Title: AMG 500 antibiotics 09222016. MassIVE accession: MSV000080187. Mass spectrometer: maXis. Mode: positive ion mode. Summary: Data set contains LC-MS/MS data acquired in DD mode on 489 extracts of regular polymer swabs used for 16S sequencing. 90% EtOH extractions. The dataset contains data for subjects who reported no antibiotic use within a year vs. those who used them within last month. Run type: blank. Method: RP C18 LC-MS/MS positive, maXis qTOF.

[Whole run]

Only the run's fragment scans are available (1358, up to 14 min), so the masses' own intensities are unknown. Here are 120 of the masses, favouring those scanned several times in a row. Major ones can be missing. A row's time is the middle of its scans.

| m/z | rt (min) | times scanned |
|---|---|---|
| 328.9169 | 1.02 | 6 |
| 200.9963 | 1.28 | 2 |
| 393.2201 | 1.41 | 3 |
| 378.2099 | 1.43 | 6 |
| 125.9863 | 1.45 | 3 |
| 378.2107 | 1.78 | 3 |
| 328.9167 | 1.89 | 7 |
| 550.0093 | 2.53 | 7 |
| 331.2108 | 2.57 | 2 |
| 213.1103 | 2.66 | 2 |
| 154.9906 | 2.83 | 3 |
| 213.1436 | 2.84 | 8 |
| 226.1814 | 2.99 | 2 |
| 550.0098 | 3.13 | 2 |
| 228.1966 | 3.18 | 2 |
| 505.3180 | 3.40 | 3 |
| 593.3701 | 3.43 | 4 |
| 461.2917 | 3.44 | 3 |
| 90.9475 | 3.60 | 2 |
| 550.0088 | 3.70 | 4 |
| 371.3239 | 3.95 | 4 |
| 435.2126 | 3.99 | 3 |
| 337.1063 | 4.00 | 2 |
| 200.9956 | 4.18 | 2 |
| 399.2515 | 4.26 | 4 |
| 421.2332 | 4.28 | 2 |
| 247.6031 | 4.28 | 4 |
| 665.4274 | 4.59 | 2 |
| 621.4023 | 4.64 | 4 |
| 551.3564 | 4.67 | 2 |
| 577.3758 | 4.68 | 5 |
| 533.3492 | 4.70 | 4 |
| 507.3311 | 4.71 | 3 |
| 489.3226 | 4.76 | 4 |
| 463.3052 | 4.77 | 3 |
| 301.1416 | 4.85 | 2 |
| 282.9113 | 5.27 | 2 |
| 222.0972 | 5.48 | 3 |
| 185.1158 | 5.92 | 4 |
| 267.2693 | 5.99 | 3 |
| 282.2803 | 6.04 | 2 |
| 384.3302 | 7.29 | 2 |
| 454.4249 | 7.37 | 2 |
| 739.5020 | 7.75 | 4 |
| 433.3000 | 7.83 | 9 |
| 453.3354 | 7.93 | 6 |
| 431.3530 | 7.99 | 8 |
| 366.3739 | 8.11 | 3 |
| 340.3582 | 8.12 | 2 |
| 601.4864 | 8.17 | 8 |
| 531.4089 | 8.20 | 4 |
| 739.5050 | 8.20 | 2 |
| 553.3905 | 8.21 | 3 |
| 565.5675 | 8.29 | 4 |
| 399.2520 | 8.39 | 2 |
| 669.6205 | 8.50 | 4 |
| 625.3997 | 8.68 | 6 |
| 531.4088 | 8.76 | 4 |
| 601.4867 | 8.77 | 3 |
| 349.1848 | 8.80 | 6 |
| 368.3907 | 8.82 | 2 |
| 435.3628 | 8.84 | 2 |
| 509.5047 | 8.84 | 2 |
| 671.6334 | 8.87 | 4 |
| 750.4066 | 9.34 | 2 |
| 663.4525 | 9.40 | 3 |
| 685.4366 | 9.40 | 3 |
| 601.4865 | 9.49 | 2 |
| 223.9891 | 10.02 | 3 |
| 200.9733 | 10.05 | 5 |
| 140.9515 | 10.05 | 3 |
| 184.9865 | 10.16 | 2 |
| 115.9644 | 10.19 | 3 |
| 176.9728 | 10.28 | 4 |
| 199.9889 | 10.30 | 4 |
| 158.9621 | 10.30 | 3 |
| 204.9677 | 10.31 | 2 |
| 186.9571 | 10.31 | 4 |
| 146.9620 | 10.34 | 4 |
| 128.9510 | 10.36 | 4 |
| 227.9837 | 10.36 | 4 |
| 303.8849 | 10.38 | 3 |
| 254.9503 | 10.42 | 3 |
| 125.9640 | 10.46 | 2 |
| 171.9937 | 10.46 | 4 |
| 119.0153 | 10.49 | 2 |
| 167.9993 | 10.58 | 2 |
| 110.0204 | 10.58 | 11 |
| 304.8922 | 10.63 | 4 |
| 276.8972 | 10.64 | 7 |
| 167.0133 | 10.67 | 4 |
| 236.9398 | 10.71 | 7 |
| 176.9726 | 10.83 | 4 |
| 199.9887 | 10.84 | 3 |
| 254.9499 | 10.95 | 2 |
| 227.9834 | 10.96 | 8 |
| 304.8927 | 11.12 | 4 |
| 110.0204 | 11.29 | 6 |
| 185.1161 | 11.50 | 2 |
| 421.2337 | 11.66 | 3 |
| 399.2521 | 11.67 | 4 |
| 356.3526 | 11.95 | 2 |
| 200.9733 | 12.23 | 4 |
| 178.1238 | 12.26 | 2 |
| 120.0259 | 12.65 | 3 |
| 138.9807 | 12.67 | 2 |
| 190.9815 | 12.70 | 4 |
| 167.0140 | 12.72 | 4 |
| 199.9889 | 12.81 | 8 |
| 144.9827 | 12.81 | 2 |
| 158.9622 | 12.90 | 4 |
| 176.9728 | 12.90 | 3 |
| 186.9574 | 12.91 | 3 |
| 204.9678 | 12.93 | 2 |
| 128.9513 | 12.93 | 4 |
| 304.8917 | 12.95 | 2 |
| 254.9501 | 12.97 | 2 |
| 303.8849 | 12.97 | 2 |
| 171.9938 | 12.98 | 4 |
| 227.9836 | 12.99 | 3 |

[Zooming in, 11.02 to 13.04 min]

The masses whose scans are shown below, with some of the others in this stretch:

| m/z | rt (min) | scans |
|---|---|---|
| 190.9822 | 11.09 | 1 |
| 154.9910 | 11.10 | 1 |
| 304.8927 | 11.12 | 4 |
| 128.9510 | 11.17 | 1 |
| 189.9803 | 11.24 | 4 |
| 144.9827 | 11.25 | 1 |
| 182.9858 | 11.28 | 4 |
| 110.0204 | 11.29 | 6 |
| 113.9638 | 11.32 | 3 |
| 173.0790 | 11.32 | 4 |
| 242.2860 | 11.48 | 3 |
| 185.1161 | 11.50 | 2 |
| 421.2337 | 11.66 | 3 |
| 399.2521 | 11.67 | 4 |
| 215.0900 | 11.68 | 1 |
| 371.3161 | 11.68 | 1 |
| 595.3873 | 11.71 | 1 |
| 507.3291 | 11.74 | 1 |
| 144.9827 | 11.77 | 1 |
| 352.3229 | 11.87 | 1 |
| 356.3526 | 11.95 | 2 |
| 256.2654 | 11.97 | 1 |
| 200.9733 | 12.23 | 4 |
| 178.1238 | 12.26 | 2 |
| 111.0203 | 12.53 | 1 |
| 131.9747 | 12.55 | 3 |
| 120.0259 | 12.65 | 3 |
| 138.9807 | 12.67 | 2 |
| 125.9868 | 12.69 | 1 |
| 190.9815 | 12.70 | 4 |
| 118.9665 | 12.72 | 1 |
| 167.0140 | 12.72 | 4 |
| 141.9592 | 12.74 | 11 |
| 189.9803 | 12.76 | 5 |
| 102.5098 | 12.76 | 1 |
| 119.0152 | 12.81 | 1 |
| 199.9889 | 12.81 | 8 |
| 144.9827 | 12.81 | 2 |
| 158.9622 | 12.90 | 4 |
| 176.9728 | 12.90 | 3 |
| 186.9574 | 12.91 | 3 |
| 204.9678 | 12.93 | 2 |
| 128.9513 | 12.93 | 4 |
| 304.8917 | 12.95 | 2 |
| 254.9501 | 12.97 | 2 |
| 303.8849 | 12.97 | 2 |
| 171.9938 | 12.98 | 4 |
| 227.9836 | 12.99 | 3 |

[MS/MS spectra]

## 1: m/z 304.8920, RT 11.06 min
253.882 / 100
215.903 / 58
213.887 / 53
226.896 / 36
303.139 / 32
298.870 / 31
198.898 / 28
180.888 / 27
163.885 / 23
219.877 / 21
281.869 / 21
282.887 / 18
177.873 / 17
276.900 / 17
Likely inorganic or metal-containing ion. This scan alone may not settle the call. (p = 0.63)

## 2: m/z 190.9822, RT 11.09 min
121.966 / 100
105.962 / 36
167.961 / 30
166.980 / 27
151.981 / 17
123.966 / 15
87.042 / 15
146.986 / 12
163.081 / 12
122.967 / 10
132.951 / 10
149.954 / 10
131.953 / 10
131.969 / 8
Likely inorganic or metal-containing ion. (p = 0.80)

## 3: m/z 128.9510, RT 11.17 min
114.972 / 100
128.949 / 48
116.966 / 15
Best ion formula, uncertain: C2H3Cl2O2+. This scan alone may not settle the call. Much of the strong signal is not assigned to this ion.

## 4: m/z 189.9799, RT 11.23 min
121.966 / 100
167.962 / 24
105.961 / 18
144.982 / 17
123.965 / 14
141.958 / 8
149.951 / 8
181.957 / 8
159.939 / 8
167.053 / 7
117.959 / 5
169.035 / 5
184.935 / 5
Likely inorganic or metal-containing ion. (p = 0.80)

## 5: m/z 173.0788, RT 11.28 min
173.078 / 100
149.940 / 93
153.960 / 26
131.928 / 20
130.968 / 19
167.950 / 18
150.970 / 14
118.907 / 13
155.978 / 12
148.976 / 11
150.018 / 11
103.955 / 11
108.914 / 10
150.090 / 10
Best ion formula, uncertain: C6H14NaO4+. This scan alone may not settle the call. Much of the strong signal is not assigned to this ion.

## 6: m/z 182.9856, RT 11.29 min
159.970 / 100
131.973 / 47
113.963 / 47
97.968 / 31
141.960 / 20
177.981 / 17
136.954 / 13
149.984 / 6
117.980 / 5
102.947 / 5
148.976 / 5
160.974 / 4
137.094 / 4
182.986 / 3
Likely inorganic or metal-containing ion. (p = 0.80)

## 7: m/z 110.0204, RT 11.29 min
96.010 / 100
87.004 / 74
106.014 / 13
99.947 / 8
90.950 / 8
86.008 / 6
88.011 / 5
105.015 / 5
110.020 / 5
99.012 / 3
Likely inorganic or metal-containing ion. This scan alone may not settle the call. (p = 0.90)

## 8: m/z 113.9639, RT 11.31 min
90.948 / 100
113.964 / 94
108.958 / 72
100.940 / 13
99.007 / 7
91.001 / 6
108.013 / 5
Likely inorganic or metal-containing ion. (p = 0.80)

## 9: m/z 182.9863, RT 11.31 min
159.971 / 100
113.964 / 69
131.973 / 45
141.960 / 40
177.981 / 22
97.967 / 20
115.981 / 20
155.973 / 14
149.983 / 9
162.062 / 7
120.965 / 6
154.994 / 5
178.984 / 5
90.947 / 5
Likely inorganic or metal-containing ion. (p = 0.80)

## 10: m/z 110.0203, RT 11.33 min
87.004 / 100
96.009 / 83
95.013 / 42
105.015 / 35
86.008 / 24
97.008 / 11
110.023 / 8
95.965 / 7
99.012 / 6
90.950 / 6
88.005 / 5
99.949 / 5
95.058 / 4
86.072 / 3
Likely inorganic or metal-containing ion. This scan alone may not settle the call. (p = 0.90)

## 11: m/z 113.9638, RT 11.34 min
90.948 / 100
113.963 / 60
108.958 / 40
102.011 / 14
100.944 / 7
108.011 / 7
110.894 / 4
Likely inorganic or metal-containing ion. (p = 0.80)

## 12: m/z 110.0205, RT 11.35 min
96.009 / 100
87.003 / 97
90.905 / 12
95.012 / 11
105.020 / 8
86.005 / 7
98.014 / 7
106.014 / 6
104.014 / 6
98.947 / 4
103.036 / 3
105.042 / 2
Likely inorganic or metal-containing ion. This scan alone may not settle the call. (p = 0.90)

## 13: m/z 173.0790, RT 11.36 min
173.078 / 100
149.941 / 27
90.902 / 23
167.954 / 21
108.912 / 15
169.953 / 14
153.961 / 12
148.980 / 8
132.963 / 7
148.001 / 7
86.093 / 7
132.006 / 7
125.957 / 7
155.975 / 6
Best ion formula, uncertain: C6H14NaO4+. This scan alone may not settle the call.

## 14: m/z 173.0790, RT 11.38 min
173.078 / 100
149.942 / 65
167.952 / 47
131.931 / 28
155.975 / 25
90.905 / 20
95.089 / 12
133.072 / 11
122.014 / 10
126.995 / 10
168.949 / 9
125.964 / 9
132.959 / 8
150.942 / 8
Best ion formula, uncertain: C6H14NaO4+. This scan alone may not settle the call. Much of the strong signal is not assigned to this ion.

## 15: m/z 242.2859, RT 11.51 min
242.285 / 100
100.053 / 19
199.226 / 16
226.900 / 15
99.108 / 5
Best ion formula, uncertain: C16H36N+. This scan alone may not settle the call.

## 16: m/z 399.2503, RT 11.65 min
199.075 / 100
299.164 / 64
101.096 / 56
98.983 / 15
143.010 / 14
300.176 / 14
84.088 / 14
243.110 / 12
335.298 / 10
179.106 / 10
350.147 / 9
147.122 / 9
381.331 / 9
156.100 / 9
Best ion formula, uncertain: C18H40O7P+.

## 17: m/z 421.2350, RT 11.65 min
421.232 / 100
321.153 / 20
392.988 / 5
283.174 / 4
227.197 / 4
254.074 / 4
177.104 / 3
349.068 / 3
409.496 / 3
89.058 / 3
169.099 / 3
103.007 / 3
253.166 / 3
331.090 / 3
The ion is C18H39NaO7P+. This scan alone may not settle the call.

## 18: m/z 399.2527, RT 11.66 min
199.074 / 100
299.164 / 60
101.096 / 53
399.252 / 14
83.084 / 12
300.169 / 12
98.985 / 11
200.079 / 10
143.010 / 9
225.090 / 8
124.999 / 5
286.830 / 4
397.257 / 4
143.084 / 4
Likely Tri(butoxyethyl)phosphate, CCCCOCCOP(=O)(OCCOCCCC)OCCOCCCC (C18H39O7P, [M+H]+). This scan alone may not settle the call. (p = 0.88).
Structure candidates for C18H39O7P [M+H]+, most likely first: Tri(butoxyethyl)phosphate, CCCCOCCOP(=O)(OCCOCCCC)OCCOCCCC 0.88; something else 0.12
Peak formulas, by exact mass: 98.985 H4O4P+; 101.096 C6H13O+; 124.999 C2H6O4P+; 143.010 C2H8O5P+; 199.074 C6H16O5P+; 399.252 C18H40O7P+ (precursor)

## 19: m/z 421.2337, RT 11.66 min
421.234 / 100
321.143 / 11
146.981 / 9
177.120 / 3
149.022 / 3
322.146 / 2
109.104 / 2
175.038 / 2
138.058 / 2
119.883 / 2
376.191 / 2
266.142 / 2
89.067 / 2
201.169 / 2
Comes out with scan 18, and the two masses fit one molecule, C18H39O7P, as [M+H]+ there and [M+Na]+ here. Tentatively Tri(butoxyethyl)phosphate, CCCCOCCOP(=O)(OCCOCCCC)OCCOCCCC (C18H39O7P, [M+Na]+).

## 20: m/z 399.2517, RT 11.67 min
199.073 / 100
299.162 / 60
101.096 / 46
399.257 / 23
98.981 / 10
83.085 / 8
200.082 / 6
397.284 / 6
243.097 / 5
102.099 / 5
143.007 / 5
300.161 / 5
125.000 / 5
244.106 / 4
[M+H]+ of C18H39O7P. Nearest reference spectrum Tri(butoxyethyl)phosphate, CCCCOCCOP(=O)(OCCOCCCC)OCCOCCCC; the fit is partial, so an isomer is as likely. Belongs to Organic acids and derivatives / Organic phosphoric acids and derivatives.
Peak formulas, by exact mass: 83.085 C6H11+; 101.096 C6H13O+; 125.000 C2H6O4P+; 199.073 C6H16O5P+; 299.162 C12H28O6P+

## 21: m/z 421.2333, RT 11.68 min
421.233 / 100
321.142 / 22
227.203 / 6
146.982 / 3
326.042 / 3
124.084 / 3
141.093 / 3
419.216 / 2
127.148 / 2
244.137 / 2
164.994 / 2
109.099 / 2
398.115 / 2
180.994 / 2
Elutes with scan 18, and the two masses fit one molecule, C18H39O7P, as [M+H]+ there and [M+Na]+ here. [M+Na]+ of C18H39O7P: Tri(butoxyethyl)phosphate, CCCCOCCOP(=O)(OCCOCCCC)OCCOCCCC, or an isomer much like it. (p = 0.94). Class: Organic phosphoric acids and derivatives.
Structure candidates for C18H39O7P [M+Na]+, most likely first: Tri(butoxyethyl)phosphate, CCCCOCCOP(=O)(OCCOCCCC)OCCOCCCC 0.51; something else 0.49
Peak formulas, by exact mass: 127.148 C9H19+; 146.982 C2H5NaO4P+; 321.142 C12H27NaO6P+; 421.233 C18H39NaO7P+ (precursor)

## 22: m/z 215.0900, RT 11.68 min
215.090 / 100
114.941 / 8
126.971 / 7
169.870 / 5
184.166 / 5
Best ion formula, uncertain: C14H15S+. This scan alone may not settle the call.

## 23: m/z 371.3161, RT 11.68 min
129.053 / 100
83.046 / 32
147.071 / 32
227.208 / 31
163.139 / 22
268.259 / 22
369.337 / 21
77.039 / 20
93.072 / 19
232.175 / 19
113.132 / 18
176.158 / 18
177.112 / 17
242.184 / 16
Best ion formula, uncertain: C22H43O4+. Much of the strong signal is not assigned to this ion.

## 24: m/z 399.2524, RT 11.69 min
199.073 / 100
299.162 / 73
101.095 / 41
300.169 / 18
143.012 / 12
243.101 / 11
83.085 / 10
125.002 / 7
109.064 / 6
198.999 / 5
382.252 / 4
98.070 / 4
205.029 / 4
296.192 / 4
[M+H]+ of C18H39O7P; probably Tri(butoxyethyl)phosphate, CCCCOCCOP(=O)(OCCOCCCC)OCCOCCCC or a near isomer. (p = 0.86). Class: Organic phosphoric acids and derivatives.
Structure candidates for C18H39O7P [M+H]+, most likely first: Tri(butoxyethyl)phosphate, CCCCOCCOP(=O)(OCCOCCCC)OCCOCCCC 0.43; something else 0.57
Peak formulas, by exact mass: 83.085 C6H11+; 109.064 C7H9O+; 199.073 C6H16O5P+; 299.162 C12H28O6P+

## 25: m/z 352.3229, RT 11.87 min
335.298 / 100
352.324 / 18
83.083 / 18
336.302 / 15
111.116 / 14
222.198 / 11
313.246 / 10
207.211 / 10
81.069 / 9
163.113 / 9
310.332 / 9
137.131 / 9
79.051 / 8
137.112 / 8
Precursor loses NH3 to 335.298.

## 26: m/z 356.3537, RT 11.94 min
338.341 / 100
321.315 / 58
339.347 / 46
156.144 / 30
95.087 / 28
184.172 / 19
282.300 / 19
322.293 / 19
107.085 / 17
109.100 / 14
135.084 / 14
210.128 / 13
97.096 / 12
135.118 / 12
Best ion formula, uncertain: C22H46NO2+.

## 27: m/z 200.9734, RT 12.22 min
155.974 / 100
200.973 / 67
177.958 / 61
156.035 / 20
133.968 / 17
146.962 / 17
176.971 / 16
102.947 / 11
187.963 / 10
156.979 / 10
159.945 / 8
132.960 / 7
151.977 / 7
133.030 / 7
Likely inorganic or metal-containing ion. (p = 0.80)

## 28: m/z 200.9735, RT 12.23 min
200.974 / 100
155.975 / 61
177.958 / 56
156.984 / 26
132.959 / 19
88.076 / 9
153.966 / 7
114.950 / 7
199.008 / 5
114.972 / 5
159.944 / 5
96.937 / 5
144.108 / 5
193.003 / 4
Likely inorganic or metal-containing ion. (p = 0.80)

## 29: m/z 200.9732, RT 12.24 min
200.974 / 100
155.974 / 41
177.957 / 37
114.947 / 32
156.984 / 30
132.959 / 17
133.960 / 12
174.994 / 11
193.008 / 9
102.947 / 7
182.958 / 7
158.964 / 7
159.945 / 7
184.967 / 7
Likely inorganic or metal-containing ion. (p = 0.80)

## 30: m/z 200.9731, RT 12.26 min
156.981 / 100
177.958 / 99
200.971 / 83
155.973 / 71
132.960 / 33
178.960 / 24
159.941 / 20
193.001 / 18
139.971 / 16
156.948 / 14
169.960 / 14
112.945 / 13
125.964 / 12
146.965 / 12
Likely inorganic or metal-containing ion. (p = 0.80)

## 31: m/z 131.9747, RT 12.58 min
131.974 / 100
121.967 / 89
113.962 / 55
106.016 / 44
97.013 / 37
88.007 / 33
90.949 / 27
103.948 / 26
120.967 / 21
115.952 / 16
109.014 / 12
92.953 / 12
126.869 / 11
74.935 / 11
Likely inorganic or metal-containing ion. This scan alone may not settle the call. (p = 0.78)

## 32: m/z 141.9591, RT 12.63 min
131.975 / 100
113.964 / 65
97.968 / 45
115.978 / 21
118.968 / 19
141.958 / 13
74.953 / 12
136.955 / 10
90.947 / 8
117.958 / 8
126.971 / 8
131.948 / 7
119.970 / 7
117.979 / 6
Likely inorganic or metal-containing ion. (p = 0.80)

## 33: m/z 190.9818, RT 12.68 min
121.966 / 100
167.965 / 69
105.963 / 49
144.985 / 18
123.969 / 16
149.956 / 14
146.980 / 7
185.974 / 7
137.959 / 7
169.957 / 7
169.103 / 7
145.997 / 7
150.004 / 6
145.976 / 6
Likely inorganic or metal-containing ion. (p = 0.80)

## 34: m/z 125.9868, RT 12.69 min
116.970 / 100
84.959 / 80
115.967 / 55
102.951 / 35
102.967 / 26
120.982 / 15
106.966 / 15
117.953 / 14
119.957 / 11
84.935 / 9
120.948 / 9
Likely inorganic or metal-containing ion. (p = 0.80)

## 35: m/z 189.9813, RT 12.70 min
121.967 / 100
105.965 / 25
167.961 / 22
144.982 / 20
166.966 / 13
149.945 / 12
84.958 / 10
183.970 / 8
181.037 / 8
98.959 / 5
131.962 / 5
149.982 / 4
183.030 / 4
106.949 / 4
Likely inorganic or metal-containing ion. (p = 0.80)

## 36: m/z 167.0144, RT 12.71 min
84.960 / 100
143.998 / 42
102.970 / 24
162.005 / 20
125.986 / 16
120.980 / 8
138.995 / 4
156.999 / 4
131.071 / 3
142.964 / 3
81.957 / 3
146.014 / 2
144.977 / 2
Reads as manganese adduct ion (MnC6H10NO+). (p = 0.63)

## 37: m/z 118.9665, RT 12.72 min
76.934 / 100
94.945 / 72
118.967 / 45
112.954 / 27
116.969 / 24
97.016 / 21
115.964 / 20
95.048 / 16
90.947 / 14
Likely inorganic or metal-containing ion. (p = 0.80)

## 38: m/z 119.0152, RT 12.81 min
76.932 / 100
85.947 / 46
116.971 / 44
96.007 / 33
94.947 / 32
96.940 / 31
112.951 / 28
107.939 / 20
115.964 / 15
Likely inorganic or metal-containing ion. (p = 0.80)

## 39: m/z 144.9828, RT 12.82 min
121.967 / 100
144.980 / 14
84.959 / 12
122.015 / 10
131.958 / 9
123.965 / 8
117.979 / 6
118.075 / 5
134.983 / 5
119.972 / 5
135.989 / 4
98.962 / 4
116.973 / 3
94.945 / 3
Likely inorganic or metal-containing ion. This scan alone may not settle the call. (p = 0.63)

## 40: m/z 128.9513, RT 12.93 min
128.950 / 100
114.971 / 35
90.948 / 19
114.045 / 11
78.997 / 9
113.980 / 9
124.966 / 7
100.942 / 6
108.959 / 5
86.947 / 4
Best ion formula, uncertain: C2H3Cl2O2+. This scan alone may not settle the call.

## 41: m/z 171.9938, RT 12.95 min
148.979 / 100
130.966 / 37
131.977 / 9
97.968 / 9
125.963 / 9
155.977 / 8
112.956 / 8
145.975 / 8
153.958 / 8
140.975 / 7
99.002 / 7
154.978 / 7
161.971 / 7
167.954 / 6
Likely inorganic or metal-containing ion. This scan alone may not settle the call. (p = 0.77)

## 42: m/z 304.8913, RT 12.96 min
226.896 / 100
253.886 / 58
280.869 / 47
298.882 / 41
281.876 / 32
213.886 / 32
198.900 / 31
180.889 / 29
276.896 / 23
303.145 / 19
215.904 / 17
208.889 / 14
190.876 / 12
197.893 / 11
Likely inorganic or metal-containing ion. (p = 0.80)

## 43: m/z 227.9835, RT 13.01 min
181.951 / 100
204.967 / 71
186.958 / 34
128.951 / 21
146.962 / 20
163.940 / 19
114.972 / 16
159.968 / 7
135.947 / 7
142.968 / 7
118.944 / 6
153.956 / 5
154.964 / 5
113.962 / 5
Likely inorganic or metal-containing ion. (p = 0.80)

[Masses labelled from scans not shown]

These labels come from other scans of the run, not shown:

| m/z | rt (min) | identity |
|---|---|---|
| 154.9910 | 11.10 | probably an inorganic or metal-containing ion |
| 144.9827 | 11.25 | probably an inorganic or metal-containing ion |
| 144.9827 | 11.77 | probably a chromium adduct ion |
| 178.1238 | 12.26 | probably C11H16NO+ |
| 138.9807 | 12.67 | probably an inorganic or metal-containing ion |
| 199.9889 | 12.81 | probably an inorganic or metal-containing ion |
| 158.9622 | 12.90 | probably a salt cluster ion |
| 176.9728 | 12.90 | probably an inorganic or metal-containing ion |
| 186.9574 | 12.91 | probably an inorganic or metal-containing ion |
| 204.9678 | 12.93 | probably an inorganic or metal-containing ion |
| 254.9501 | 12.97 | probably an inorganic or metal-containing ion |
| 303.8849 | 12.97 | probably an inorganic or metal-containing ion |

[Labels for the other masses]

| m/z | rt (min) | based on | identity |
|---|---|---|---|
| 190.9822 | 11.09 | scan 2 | probably an inorganic or metal-containing ion |
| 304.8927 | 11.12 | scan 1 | probably an inorganic or metal-containing ion |
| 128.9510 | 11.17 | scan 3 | tentatively C2H3Cl2O2+ (the spectrum may be mixed) |
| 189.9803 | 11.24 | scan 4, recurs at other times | probably an inorganic or metal-containing ion (perhaps background, or a peak's tail) |
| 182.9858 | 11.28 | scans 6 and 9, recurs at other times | probably an inorganic or metal-containing ion (perhaps background, or a peak's tail) |
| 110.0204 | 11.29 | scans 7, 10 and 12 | probably an inorganic or metal-containing ion |
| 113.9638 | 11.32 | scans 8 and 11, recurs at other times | probably an inorganic or metal-containing ion (perhaps background, or a peak's tail) |
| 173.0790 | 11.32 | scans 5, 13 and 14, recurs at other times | tentatively C6H14NaO4+ (the spectrum may be mixed) (perhaps background, or a peak's tail) |
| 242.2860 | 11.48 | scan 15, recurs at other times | tentatively C16H36N+ (perhaps background, or a peak's tail) |
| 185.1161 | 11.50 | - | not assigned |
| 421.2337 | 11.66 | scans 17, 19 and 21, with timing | probably [M+Na]+ of the molecule that gives 399.2521 (likely Tri(butoxyethyl)phosphate), usually a lab contaminant |
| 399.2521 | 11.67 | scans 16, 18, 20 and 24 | likely Tri(butoxyethyl)phosphate, C18H39O7P [M+H]+, usually a lab contaminant |
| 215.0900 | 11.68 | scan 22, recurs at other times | tentatively C14H15S+ (perhaps background, or a peak's tail) |
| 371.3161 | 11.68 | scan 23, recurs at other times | tentatively C22H43O4+ (the spectrum may be mixed) (perhaps background, or a peak's tail) |
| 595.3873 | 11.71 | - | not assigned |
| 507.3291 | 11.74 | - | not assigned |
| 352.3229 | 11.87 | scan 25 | not assigned |
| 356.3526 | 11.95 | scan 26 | tentatively C22H46NO2+ |
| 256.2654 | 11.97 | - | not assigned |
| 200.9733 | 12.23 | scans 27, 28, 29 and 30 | probably an inorganic or metal-containing ion |
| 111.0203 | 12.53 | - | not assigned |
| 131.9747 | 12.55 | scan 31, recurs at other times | probably an inorganic or metal-containing ion (perhaps background, or a peak's tail) |
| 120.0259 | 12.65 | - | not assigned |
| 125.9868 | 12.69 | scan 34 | probably an inorganic or metal-containing ion |
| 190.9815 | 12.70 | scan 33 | probably an inorganic or metal-containing ion |
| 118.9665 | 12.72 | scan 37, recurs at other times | probably an inorganic or metal-containing ion (perhaps background, or a peak's tail) |
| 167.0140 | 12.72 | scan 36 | probably a manganese adduct ion |
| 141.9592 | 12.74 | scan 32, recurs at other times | probably an inorganic or metal-containing ion (perhaps background, or a peak's tail) |
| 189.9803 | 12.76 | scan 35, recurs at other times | probably an inorganic or metal-containing ion (perhaps background, or a peak's tail) |
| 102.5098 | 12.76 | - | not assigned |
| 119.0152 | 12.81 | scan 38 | probably an inorganic or metal-containing ion |
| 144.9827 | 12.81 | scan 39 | probably an inorganic or metal-containing ion |
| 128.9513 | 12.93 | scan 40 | tentatively C2H3Cl2O2+ |
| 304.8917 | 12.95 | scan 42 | probably an inorganic or metal-containing ion |
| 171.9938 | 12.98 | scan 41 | probably an inorganic or metal-containing ion |
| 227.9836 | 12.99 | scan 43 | probably an inorganic or metal-containing ion |

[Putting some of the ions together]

- At 11.67 min, 2 masses probably come from one molecule, likely Tri(butoxyethyl)phosphate (C18H39O7P), usually a lab contaminant: 399.2521 [M+H]+ and 421.2337 [M+Na]+.